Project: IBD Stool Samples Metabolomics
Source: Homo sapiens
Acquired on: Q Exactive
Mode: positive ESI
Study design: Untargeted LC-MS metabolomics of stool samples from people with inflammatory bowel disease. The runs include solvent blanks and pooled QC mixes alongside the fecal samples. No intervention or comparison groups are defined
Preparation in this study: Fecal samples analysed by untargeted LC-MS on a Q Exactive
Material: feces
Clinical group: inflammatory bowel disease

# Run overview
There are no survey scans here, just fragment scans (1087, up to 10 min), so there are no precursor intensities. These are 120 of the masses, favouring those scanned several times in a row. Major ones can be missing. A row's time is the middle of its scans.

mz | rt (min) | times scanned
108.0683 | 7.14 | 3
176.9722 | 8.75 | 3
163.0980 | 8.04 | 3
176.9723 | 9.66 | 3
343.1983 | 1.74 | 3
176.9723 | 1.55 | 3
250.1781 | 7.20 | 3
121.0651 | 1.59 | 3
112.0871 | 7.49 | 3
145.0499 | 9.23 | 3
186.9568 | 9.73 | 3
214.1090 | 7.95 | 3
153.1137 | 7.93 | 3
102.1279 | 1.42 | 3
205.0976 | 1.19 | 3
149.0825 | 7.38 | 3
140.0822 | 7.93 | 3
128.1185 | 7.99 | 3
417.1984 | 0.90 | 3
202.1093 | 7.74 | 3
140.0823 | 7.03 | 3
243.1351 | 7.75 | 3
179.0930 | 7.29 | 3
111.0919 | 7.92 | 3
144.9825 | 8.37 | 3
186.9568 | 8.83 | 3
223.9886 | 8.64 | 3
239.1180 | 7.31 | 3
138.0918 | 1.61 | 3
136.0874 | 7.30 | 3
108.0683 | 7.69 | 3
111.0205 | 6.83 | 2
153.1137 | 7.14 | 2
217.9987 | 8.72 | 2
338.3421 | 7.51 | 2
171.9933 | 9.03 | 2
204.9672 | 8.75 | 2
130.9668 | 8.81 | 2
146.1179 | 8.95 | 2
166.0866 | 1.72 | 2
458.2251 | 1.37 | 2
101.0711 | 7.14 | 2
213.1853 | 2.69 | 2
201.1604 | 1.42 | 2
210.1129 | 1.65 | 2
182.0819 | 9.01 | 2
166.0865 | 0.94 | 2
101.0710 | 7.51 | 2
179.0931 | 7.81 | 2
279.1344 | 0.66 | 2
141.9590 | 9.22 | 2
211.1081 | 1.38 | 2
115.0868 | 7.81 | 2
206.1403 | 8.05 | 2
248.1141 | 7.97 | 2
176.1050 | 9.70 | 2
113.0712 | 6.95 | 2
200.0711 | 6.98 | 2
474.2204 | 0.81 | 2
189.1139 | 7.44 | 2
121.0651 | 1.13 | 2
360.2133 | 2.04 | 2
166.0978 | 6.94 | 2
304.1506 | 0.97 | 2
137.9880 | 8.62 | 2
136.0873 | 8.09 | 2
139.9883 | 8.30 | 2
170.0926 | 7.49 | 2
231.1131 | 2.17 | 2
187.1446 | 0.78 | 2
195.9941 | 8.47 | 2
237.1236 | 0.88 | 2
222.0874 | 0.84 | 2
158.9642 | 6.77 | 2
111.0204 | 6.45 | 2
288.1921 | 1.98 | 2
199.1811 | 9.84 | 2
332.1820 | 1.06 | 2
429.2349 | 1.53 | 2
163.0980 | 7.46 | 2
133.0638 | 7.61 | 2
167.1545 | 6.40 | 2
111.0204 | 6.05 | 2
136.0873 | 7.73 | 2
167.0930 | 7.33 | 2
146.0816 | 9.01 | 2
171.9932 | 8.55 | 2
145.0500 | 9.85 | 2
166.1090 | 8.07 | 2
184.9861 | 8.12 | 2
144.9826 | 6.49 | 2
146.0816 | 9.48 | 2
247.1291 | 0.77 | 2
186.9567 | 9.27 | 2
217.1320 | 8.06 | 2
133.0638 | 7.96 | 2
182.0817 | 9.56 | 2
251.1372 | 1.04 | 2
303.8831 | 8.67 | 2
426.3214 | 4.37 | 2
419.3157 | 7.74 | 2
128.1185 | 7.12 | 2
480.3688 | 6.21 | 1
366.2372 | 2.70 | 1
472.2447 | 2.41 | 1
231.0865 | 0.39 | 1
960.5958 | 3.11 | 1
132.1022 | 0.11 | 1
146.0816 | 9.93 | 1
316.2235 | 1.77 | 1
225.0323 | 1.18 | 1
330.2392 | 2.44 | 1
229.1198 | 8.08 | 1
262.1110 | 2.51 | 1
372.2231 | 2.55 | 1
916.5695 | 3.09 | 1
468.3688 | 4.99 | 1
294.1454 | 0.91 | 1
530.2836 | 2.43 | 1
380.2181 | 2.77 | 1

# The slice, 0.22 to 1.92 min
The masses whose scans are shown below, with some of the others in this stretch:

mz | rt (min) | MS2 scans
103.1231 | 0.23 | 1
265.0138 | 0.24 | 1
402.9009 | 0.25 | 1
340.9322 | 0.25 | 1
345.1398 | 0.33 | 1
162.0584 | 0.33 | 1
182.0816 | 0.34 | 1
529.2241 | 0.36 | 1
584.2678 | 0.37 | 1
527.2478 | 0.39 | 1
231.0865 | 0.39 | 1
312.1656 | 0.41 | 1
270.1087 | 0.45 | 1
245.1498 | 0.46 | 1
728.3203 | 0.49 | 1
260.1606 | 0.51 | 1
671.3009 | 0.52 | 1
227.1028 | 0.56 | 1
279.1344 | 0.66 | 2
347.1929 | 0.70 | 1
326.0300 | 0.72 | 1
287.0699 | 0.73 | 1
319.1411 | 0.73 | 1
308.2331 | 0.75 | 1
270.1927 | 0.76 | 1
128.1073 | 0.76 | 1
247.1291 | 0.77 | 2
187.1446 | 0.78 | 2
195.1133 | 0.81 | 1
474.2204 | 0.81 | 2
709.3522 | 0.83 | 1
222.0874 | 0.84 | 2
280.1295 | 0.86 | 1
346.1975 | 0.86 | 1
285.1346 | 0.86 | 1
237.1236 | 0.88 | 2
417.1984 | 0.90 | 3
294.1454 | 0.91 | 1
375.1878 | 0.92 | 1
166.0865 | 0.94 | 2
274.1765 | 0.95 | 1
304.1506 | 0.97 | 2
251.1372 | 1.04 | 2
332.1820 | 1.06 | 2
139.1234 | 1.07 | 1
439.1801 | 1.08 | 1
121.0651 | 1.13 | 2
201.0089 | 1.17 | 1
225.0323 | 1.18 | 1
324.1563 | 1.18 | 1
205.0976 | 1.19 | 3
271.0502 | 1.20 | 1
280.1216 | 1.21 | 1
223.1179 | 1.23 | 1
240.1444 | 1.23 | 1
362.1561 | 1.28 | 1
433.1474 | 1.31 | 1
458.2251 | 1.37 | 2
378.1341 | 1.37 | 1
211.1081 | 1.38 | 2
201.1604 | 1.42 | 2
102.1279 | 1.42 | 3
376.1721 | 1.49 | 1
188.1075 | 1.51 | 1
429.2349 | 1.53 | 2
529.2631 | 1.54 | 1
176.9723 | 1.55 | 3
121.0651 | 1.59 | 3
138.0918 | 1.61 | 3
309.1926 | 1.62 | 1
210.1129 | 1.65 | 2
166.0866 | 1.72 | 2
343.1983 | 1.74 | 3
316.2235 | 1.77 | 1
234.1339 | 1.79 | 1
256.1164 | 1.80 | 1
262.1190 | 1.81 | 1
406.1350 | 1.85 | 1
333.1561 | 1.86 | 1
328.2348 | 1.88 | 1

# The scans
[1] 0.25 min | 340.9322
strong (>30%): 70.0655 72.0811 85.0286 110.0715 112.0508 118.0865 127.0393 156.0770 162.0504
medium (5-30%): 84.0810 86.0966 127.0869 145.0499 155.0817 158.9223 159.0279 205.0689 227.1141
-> Low-mass fragments fit 127.0869 C6H11N2O+, 127.0393 C6H7O3+, 118.0865 C5H12NO2+, 112.0508 C4H6N3O+, 110.0715 C5H8N3+, 86.0966 C5H12N+, 85.0286 C4H5O2+, 84.0810 C5H10N+, 72.0811 C4H10N+, 70.0655 C4H8N+. Formula: undetermined. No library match.

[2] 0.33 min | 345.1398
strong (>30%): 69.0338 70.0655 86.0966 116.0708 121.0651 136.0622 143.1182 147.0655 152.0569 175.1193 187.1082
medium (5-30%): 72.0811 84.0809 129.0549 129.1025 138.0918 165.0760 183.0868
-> Mass differences fit C6H10O5 to 183.0868, C6H12O6 to 165.0760. Low-mass fragments fit 165.0760 C6H13O5+, 147.0655 C6H11O4+, 143.1182 C7H15N2O+, 138.0918 C8H12NO+, 136.0622 C5H6N5+, 129.1025 C6H13N2O+, 129.0549 C6H9O3+, 121.0651 C8H9O+, 116.0708 C5H10NO2+, 86.0966 C5H12N+, 84.0809 C5H10N+, 72.0811 C4H10N+, 70.0655 C4H8N+, 69.0338 C4H5O+. Formula: undetermined. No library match.

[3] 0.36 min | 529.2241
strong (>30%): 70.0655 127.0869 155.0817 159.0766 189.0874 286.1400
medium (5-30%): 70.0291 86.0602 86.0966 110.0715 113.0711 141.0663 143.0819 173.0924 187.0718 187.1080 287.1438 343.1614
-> Low-mass fragments fit 173.0924 C7H13N2O3+, 159.0766 C6H11N2O3+, 155.0817 C7H11N2O2+, 143.0819 C6H11N2O2+, 141.0663 C6H9N2O2+, 127.0869 C6H11N2O+, 113.0711 C5H9N2O+, 110.0715 C5H8N3+, 86.0966 C5H12N+, 86.0602 C4H8NO+, 70.0655 C4H8N+, 70.0291 C3H4NO+. Formula: undetermined. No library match.

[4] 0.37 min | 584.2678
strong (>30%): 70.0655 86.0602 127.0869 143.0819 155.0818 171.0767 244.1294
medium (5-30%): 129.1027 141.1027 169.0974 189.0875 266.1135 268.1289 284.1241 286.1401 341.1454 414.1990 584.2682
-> Tentative composition C24H38N7O10+.
Peak assignments:
  70.0655: C4H8N+
  86.0602: C4H8NO+
  127.0869: C6H11N2O+
  129.1027: C6H13N2O+
  141.1027: C7H13N2O+
  143.0819: C6H11N2O2+
  155.0818: C7H11N2O2+
  169.0974: C8H13N2O2+
  171.0767: C7H11N2O3+
  189.0875: C7H13N2O4+
  244.1294: C10H18N3O4+
  266.1135: C12H16N3O4+
  268.1289: C12H18N3O4+
  284.1241: C12H18N3O5+
  286.1401: C12H20N3O5+
  414.1990: C17H28N5O7+
  584.2682: C24H38N7O10+ (precursor)
Candidates for C24H37N7O10 [M+H]+, with the chance of each:
  CC(NC(=O)CNC(=O)C(CCC(=O)O)NC(=O)C1CCCN1C(=O)CNC(=O)C1CCCN1)C(=O)NCC(=O)O, p=0.10
  CC(NC(=O)C1CCCN1C(=O)C(CC(=O)O)NC(=O)CNC(=O)C(C)NC(=O)C1CCCN1C(=O)CN)C(=O)O, p=0.04
  something else, p=0.86

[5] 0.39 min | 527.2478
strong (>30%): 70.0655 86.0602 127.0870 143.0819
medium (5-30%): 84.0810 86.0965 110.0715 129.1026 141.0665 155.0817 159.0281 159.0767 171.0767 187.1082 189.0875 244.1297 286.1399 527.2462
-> Low-mass fragments fit 171.0767 C7H11N2O3+, 159.0767 C6H11N2O3+, 155.0817 C7H11N2O2+, 143.0819 C6H11N2O2+, 141.0665 C6H9N2O2+, 129.1026 C6H13N2O+, 127.0870 C6H11N2O+, 110.0715 C5H8N3+, 86.0965 C5H12N+, 86.0602 C4H8NO+, 84.0810 C5H10N+, 70.0655 C4H8N+. Formula: undetermined. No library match.

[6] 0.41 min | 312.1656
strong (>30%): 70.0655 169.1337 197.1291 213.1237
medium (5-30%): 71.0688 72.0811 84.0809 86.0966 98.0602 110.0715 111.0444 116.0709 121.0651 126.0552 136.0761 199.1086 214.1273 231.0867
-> Composition C12H26NO8+; not identified further. Another ion of the same compound would help confirm this.

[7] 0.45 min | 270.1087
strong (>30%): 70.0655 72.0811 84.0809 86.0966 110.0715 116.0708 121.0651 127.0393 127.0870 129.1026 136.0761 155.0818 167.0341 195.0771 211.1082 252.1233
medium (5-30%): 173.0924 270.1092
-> Tentative composition C11H16N3O5+.
Peak assignments:
  70.0655: C4H8N+
  72.0811: C4H10N+
  84.0809: C5H10N+
  86.0966: C5H12N+
  110.0715: C5H8N3+
  116.0708: C5H10NO2+
  121.0651: C8H9O+
  127.0393: C6H7O3+
  127.0870: C6H11N2O+
  129.1026: C6H13N2O+
  136.0761: C8H10NO+
  155.0818: C7H11N2O2+
  167.0341: C8H7O4+
  173.0924: C7H13N2O3+ (loss of C4H3NO2)
  195.0771: C9H11N2O3+ (loss of C2H5NO2)
  211.1082: C10H15N2O3+ (loss of CHNO2)
  270.1092: C11H16N3O5+ (precursor)

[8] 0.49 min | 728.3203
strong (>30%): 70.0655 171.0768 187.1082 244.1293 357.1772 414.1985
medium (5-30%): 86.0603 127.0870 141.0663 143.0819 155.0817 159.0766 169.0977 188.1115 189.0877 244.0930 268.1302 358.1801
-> Low-mass fragments fit 171.0768 C7H11N2O3+, 169.0977 C8H13N2O2+, 159.0766 C6H11N2O3+, 155.0817 C7H11N2O2+, 143.0819 C6H11N2O2+, 141.0663 C6H9N2O2+, 127.0870 C6H11N2O+, 86.0603 C4H8NO+, 70.0655 C4H8N+. Ranked ion formulas (unconfirmed): C28H50N5O17+ 0.44. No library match.

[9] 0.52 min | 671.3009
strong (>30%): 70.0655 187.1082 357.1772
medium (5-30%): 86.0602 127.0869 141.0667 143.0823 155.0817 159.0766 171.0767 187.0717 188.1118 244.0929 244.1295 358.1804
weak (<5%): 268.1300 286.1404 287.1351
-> Low-mass fragments fit 171.0767 C7H11N2O3+, 159.0766 C6H11N2O3+, 155.0817 C7H11N2O2+, 143.0823 C6H11N2O2+, 141.0667 C6H9N2O2+, 127.0869 C6H11N2O+, 86.0602 C4H8NO+, 70.0655 C4H8N+. Formula: undetermined. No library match.

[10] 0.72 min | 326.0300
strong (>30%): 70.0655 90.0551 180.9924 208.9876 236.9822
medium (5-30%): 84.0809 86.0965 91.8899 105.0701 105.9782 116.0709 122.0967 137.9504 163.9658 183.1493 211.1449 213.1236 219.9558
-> Low-mass fragments fit 122.0967 C8H12N+, 116.0709 C5H10NO2+, 105.0701 C8H9+, 90.0551 C3H8NO2+, 86.0965 C5H12N+, 84.0809 C5H10N+, 70.0655 C4H8N+. Formula: undetermined. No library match.

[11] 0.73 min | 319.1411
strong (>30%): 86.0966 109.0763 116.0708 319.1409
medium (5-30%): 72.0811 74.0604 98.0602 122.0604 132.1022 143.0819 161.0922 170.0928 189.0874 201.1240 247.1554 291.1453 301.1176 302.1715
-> Mass differences fit CO to 291.1453. Low-mass fragments fit 170.0928 C7H12N3O2+, 161.0922 C6H13N2O3+, 143.0819 C6H11N2O2+, 132.1022 C6H14NO2+, 122.0604 C7H8NO+, 116.0708 C5H10NO2+, 109.0763 C6H9N2+, 98.0602 C5H8NO+, 86.0966 C5H12N+, 74.0604 C3H8NO+, 72.0811 C4H10N+. Ranked ion formulas (unconfirmed): C15H19N4O4+ 0.11. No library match.

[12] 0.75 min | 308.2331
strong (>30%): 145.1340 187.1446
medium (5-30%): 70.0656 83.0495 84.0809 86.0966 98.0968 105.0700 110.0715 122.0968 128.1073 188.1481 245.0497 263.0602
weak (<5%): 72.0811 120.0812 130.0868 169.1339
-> Low-mass fragments fit 145.1340 C7H17N2O+, 128.1073 C7H14NO+, 122.0968 C8H12N+, 110.0715 C5H8N3+, 105.0700 C8H9+, 98.0968 C6H12N+, 86.0966 C5H12N+, 84.0809 C5H10N+, 83.0495 C5H7O+, 70.0656 C4H8N+. Ranked ion formulas (unconfirmed): C17H30N3O2+ 0.36. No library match.

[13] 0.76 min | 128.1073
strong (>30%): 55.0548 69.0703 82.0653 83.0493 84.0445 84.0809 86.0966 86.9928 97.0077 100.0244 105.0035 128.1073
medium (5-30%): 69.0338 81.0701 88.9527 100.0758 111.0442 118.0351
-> Tentative composition C7H14NO+. May be an in-source fragment.
Peak assignments:
  55.0548: C4H7+ (loss of C3H7NO)
  69.0338: C4H5O+ (loss of C3H9N)
  69.0703: C5H9+ (loss of C2H5NO)
  81.0701: C6H9+ (loss of CH5NO)
  82.0653: C5H8N+ (loss of C2H6O)
  83.0493: C5H7O+ (loss of C2H7N)
  84.0445: C4H6NO+ (loss of C3H8)
  84.0809: C5H10N+ (loss of C2H4O)
  86.0966: C5H12N+ (loss of C2H2O)
  100.0758: C5H10NO+ (loss of C2H4)
  128.1073: C7H14NO+ (precursor)

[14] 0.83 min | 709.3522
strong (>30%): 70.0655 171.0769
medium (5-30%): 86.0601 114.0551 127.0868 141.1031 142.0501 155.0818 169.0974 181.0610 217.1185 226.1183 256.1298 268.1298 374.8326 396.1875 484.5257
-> Low-mass fragments fit 171.0769 C7H11N2O3+, 169.0974 C8H13N2O2+, 155.0818 C7H11N2O2+, 142.0501 C6H8NO3+, 141.1031 C7H13N2O+, 127.0868 C6H11N2O+, 114.0551 C5H8NO2+, 86.0601 C4H8NO+, 70.0655 C4H8N+. Formula: undetermined. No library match.

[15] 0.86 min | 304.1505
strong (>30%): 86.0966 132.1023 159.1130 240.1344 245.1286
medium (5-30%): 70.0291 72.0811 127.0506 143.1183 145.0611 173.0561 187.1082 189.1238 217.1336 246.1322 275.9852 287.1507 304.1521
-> Likely formula C12H21N3O6 ([M+H]+, ion C12H22N3O6+). This scan alone may not settle the call.
Peak assignments:
  70.0291: C3H4NO+
  72.0811: C4H10N+
  86.0966: C5H12N+
  127.0506: C5H7N2O2+
  132.1023: C6H14NO2+
  143.1183: C7H15N2O+
  145.0611: C5H9N2O3+
  159.1130: C7H15N2O2+
  173.0561: C6H9N2O4+
  187.1082: C8H15N2O3+
  189.1238: C8H17N2O3+
  240.1344: C11H18N3O3+ (loss of CH2O2 + H2O)
  304.1521: C12H22N3O6+ (precursor)
Candidates for C12H21N3O6 [M+H]+, with the chance of each:
  Asp-Gly-Leu, CC(C)CC(NC(=O)CNC(=O)C(N)CC(=O)O)C(=O)O, p=0.12
  Asp-Gly-Ile, CCC(C)C(NC(=O)CNC(=O)C(N)CC(=O)O)C(=O)O, p=0.06
  something else, p=0.82

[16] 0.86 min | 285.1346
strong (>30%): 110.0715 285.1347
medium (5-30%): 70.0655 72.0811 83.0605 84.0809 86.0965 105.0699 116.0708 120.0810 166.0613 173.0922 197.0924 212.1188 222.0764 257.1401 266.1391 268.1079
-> [M+H]+ of C15H16N4O2; a weak lead is CYCLO(-HIS-PHE), O=C1NC(Cc2cnc[nH]2)C(=O)NC1Cc1ccccc1 or something close to it.
Peak assignments:
  70.0655: C4H8N+
  72.0811: C4H10N+
  83.0605: C4H7N2+
  84.0809: C5H10N+
  86.0965: C5H12N+
  105.0699: C8H9+
  110.0715: C5H8N3+
  116.0708: C5H10NO2+
  120.0810: C8H10N+
  166.0613: C7H8N3O2+
  212.1188: C13H14N3+ (loss of C2H3NO2)
  257.1401: C14H17N4O+ (loss of CO)
  268.1079: C15H14N3O2+ (loss of NH3)
  285.1347: C15H17N4O2+ (precursor)

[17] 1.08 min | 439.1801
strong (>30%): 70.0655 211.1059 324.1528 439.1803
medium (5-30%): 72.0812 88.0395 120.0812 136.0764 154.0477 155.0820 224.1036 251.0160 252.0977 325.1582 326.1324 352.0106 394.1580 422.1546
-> Likely formula C17H28N4O8 ([M+Na]+, ion C17H28N4NaO8+). Another ion of the same compound would help confirm this.
Peak assignments:
  70.0655: C4H8N+
  72.0812: C4H10N+
  88.0395: C3H6NO2+
  120.0812: C8H10N+
  136.0764: C8H10NO+
  154.0477: C5H9NNaO3+
  155.0820: C7H11N2O2+
  211.1059: C8H16N2NaO3+
  224.1036: C10H14N3O3+
  251.0160: C9H8NaO7+
  252.0977: C11H14N3O4+
  324.1528: C13H23N3NaO5+
  326.1324: C12H21N3NaO6+
  394.1580: C16H25N3NaO7+ (loss of CH3NO)
  422.1546: C17H25N3NaO8+ (loss of NH3)
  439.1803: C17H28N4NaO8+ (precursor)

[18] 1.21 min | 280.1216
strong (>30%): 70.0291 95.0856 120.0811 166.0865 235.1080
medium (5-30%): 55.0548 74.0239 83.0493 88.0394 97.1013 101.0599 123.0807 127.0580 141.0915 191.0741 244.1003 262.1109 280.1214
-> Tentative composition C11H22NO5S+.
Peak assignments:
  55.0548: C4H7+
  70.0291: C3H4NO+
  74.0239: C2H4NO2+
  83.0493: C5H7O+
  88.0394: C3H6NO2+
  95.0856: C7H11+
  97.1013: C7H13+
  101.0599: C5H9O2+
  120.0811: C8H10N+
  123.0807: C8H11O+
  127.0580: C7H11S+
  141.0915: C8H13O2+
  166.0865: C9H12NO2+
  191.0741: C8H15O3S+ (loss of C3H7NO2)
  244.1003: C11H18NO3S+ (loss of 2 H2O)
  262.1109: C11H20NO4S+ (loss of H2O)
  280.1214: C11H22NO5S+ (precursor)

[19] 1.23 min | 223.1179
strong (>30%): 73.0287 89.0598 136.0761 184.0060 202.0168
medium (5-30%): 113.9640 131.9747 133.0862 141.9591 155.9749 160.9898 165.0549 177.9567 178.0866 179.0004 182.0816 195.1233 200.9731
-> Tentatively 2-[2-[2-(2-hydroxyethoxy)ethoxy]ethoxy]ethyl formate, O=COCCOCCOCCOCCO (C9H18O6, [M+H]+). Some main peaks are unassigned, so the spectrum may be mixed.

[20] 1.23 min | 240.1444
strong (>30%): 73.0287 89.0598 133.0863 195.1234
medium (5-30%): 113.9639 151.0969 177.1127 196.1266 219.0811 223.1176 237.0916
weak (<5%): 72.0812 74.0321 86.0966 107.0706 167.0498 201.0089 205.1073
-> Elutes with scan 19, and together they fit one molecule, C9H18O6, as [M+H]+ there and [M+NH4]+ here. [M+NH4]+ of C9H18O6, probably 2-[2-[2-(2-hydroxyethoxy)ethoxy]ethoxy]ethyl formate, O=COCCOCCOCCOCCO.
Peak assignments:
  73.0287: C3H5O2+
  89.0598: C4H9O2+ (piece *CCOCCO)
  107.0706: C4H11O3+
  133.0863: C6H13O3+ (piece *CCOCCOCCO)
  151.0969: C6H15O4+ (loss of C3H7NO2)
  177.1127: C8H17O4+ (piece *CCOCCOCCOCCO)
  195.1234: C8H19O5+ (loss of CH3NO)
  205.1073: C9H17O5+ (loss of H2O + NH3)
  223.1176: C9H19O6+ (loss of NH3)
Candidates for C9H18O6 [M+NH4]+, with the chance of each:
  2-[2-[2-(2-hydroxyethoxy)ethoxy]ethoxy]ethyl formate, O=COCCOCCOCCOCCO, p=0.72
  something else, p=0.28

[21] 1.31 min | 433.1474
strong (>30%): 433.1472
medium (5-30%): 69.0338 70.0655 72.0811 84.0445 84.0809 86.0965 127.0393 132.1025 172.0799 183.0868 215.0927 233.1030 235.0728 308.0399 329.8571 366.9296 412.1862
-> Low-mass fragments fit 132.1025 C6H14NO2+, 127.0393 C6H7O3+, 86.0965 C5H12N+, 84.0809 C5H10N+, 84.0445 C4H6NO+, 72.0811 C4H10N+, 70.0655 C4H8N+, 69.0338 C4H5O+. Formula: undetermined. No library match.

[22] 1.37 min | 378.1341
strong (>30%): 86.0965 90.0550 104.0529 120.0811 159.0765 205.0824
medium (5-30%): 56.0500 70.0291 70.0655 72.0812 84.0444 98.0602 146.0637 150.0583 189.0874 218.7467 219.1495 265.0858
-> Low-mass fragments fit 159.0765 C6H11N2O3+, 120.0811 C8H10N+, 98.0602 C5H8NO+, 90.0550 C3H8NO2+, 86.0965 C5H12N+, 84.0444 C4H6NO+, 72.0812 C4H10N+, 70.0655 C4H8N+, 70.0291 C3H4NO+, 56.0500 C3H6N+. Formula: undetermined. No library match.

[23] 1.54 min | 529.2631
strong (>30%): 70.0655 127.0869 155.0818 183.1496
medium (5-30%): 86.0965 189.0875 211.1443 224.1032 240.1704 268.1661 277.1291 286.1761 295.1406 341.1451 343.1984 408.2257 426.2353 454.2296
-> Tentative composition C22H37N6O9+.
Peak assignments:
  70.0655: C4H8N+
  86.0965: C5H12N+
  127.0869: C6H11N2O+
  155.0818: C7H11N2O2+
  183.1496: C10H19N2O+
  189.0875: C7H13N2O4+
  211.1443: C11H19N2O2+
  224.1032: C10H14N3O3+
  240.1704: C12H22N3O2+
  268.1661: C13H22N3O3+
  286.1761: C13H24N3O4+
  295.1406: C13H19N4O4+
  341.1451: C14H21N4O6+
  343.1984: C15H27N4O5+
  408.2257: C19H30N5O5+
  426.2353: C19H32N5O6+
  454.2296: C20H32N5O7+ (loss of C2H5NO2)

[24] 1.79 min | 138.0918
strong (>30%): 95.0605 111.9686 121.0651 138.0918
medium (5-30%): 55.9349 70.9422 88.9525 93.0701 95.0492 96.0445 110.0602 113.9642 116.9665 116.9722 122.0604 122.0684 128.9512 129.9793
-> Composition C8H12NO+; not identified further. This scan alone may not settle the call.

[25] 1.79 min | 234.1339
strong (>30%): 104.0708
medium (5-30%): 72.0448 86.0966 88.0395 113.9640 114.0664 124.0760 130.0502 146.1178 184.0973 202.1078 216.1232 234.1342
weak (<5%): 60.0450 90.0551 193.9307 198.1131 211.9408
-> Tentatively Methyl pantothenate, COC(=O)CCNC(=O)C(O)C(C)(C)CO (C10H19NO5, [M+H]+). Class: Carboxylic acids and derivatives.
Peak assignments:
  60.0450: C2H6NO+
  72.0448: C3H6NO+
  86.0966: C5H12N+
  88.0395: C3H6NO2+
  90.0551: C3H8NO2+
  104.0708: C4H10NO2+
  124.0760: C7H10NO+
  130.0502: C5H8NO3+
  146.1178: C7H16NO2+ (loss of C3H4O3)
  184.0973: C9H14NO3+
  198.1131: C10H16NO3+ (loss of 2 H2O)
  202.1078: C9H16NO4+ (loss of CH4O)
  216.1232: C10H18NO4+ (loss of H2O)
  234.1342: C10H20NO5+ (precursor)
Candidates for C10H19NO5 [M+H]+, with the chance of each:
  Methyl pantothenate, COC(=O)CCNC(=O)C(O)C(C)(C)CO, p=0.62
  something else, p=0.38

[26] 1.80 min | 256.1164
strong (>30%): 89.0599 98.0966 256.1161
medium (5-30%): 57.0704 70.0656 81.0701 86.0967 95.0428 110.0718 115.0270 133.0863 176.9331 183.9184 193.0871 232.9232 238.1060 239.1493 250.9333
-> Elutes with scan 25, and together they fit one molecule, C10H19NO5, as [M+H]+ there and [M+Na]+ here. The ion is then C10H19NNaO5+.
Peak assignments:
  57.0704: C4H9+
  70.0656: C4H8N+
  81.0701: C6H9+
  86.0967: C5H12N+
  89.0599: C4H9O2+
  98.0966: C6H12N+
  133.0863: C6H13O3+
  238.1060: C10H17NNaO4+ (loss of H2O)
  256.1161: C10H19NNaO5+ (precursor)
Candidates for C10H19NO5 [M+Na]+, with the chance of each:
  Hopantenic acid, CC(C)(CO)C(O)C(=O)NCCCC(=O)O, p=0.11
  something else, p=0.89

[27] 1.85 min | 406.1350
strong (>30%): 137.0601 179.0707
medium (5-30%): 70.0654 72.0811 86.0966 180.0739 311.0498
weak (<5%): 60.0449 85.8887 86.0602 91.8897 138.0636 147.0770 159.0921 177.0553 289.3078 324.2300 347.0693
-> Low-mass fragments fit 137.0601 C8H9O2+, 86.0966 C5H12N+, 72.0811 C4H10N+, 70.0654 C4H8N+. Formula: undetermined. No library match.

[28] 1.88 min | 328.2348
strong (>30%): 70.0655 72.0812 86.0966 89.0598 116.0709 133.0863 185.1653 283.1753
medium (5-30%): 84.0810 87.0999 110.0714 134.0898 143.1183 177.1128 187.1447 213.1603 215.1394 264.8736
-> Low-mass fragments fit 143.1183 C7H15N2O+, 116.0709 C5H10NO2+, 110.0714 C5H8N3+, 89.0598 C4H9O2+, 86.0966 C5H12N+, 84.0810 C5H10N+, 72.0812 C4H10N+, 70.0655 C4H8N+. Ranked ion formulas (unconfirmed): C15H30N5O3+ 0.30. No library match.

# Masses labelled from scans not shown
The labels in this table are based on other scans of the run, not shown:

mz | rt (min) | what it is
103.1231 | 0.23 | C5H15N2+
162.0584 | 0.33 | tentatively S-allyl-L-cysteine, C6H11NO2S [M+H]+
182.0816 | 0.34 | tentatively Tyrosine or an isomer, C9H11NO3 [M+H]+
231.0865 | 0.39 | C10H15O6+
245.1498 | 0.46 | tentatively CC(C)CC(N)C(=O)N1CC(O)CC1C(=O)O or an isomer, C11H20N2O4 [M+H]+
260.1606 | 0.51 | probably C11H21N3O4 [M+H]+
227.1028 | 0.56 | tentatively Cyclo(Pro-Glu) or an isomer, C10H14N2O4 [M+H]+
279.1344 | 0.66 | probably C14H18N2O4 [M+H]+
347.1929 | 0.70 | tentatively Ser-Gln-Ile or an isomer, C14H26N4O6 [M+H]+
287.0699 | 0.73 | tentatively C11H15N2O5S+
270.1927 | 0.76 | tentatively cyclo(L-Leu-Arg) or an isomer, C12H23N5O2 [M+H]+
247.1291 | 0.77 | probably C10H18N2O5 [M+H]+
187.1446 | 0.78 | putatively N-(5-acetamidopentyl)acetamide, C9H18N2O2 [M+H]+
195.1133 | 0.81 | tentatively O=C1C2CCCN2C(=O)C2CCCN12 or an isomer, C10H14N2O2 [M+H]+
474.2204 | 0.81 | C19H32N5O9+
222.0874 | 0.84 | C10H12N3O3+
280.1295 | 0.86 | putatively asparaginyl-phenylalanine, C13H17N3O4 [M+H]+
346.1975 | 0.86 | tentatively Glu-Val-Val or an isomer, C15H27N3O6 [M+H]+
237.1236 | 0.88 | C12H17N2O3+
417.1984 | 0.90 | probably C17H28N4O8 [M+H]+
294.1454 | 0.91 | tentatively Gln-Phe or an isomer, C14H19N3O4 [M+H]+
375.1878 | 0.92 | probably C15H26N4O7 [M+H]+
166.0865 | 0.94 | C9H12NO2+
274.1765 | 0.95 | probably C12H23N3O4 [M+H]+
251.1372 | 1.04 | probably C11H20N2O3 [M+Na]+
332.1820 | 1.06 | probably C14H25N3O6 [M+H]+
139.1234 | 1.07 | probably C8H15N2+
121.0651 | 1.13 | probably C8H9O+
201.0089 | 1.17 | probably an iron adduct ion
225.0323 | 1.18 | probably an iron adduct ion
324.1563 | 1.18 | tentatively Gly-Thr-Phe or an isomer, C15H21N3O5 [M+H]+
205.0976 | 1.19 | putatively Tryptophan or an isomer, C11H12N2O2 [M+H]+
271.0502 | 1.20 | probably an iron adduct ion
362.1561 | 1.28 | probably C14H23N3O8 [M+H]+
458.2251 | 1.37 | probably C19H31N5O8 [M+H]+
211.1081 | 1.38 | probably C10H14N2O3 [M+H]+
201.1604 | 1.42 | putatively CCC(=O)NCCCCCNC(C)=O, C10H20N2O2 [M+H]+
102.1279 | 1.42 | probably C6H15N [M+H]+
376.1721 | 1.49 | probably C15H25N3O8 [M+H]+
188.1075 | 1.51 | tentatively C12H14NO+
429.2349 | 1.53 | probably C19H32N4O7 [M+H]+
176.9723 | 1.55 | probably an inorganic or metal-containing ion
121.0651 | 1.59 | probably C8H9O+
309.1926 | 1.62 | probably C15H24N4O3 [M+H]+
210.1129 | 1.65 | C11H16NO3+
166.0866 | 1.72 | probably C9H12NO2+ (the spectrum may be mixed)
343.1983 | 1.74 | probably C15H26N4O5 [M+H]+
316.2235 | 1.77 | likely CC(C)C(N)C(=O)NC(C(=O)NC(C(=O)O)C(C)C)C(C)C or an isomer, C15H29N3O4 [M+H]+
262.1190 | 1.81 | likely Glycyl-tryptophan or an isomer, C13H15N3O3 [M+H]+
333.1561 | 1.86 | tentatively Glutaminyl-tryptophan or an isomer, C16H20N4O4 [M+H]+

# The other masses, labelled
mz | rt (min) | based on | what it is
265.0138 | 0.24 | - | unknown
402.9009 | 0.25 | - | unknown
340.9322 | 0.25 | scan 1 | unknown
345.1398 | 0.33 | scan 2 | unknown
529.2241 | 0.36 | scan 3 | unknown
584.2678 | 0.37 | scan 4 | tentatively C24H38N7O10+
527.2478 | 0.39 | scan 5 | unknown
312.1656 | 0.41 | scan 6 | probably C12H26NO8+
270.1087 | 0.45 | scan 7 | tentatively C11H16N3O5+
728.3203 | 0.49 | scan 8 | unknown
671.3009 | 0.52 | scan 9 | unknown
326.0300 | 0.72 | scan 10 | unknown
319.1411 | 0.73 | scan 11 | unknown
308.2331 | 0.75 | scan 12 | unknown
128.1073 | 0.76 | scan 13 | tentatively C7H14NO+
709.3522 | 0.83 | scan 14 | unknown
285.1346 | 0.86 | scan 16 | tentatively CYCLO(-HIS-PHE) or an isomer, C15H16N4O2 [M+H]+
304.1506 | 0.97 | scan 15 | probably C12H21N3O6 [M+H]+
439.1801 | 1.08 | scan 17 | probably C17H28N4O8 [M+Na]+
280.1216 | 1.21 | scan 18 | tentatively C11H22NO5S+
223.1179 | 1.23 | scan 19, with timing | probably [M+H]+ of the molecule that gives 240.1444 (C9H18O6), usually a lab contaminant
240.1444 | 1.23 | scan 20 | likely 2-[2-[2-(2-hydroxyethoxy)ethoxy]ethoxy]ethyl formate, C9H18O6 [M+NH4]+, usually a lab contaminant
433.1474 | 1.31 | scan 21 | unknown
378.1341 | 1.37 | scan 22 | unknown
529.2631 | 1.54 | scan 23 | tentatively C22H37N6O9+
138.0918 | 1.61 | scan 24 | probably C8H12NO+
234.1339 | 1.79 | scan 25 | tentatively Methyl pantothenate, C10H19NO5 [M+H]+
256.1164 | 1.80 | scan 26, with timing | probably [M+Na]+ of the molecule that gives 234.1339 (tentatively Methyl pantothenate)
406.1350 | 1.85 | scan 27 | unknown
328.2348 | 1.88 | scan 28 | unknown

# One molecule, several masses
- At 1.23 min, 2 masses probably come from one molecule, likely 2-[2-[2-(2-hydroxyethoxy)ethoxy]ethoxy]ethyl formate (C9H18O6), usually a lab contaminant: 240.1444 [M+NH4]+ and 223.1179 [M+H]+.
- At 1.79 min, 2 masses probably come from one molecule, tentatively Methyl pantothenate (C10H19NO5): 234.1339 [M+H]+ and 256.1164 [M+Na]+.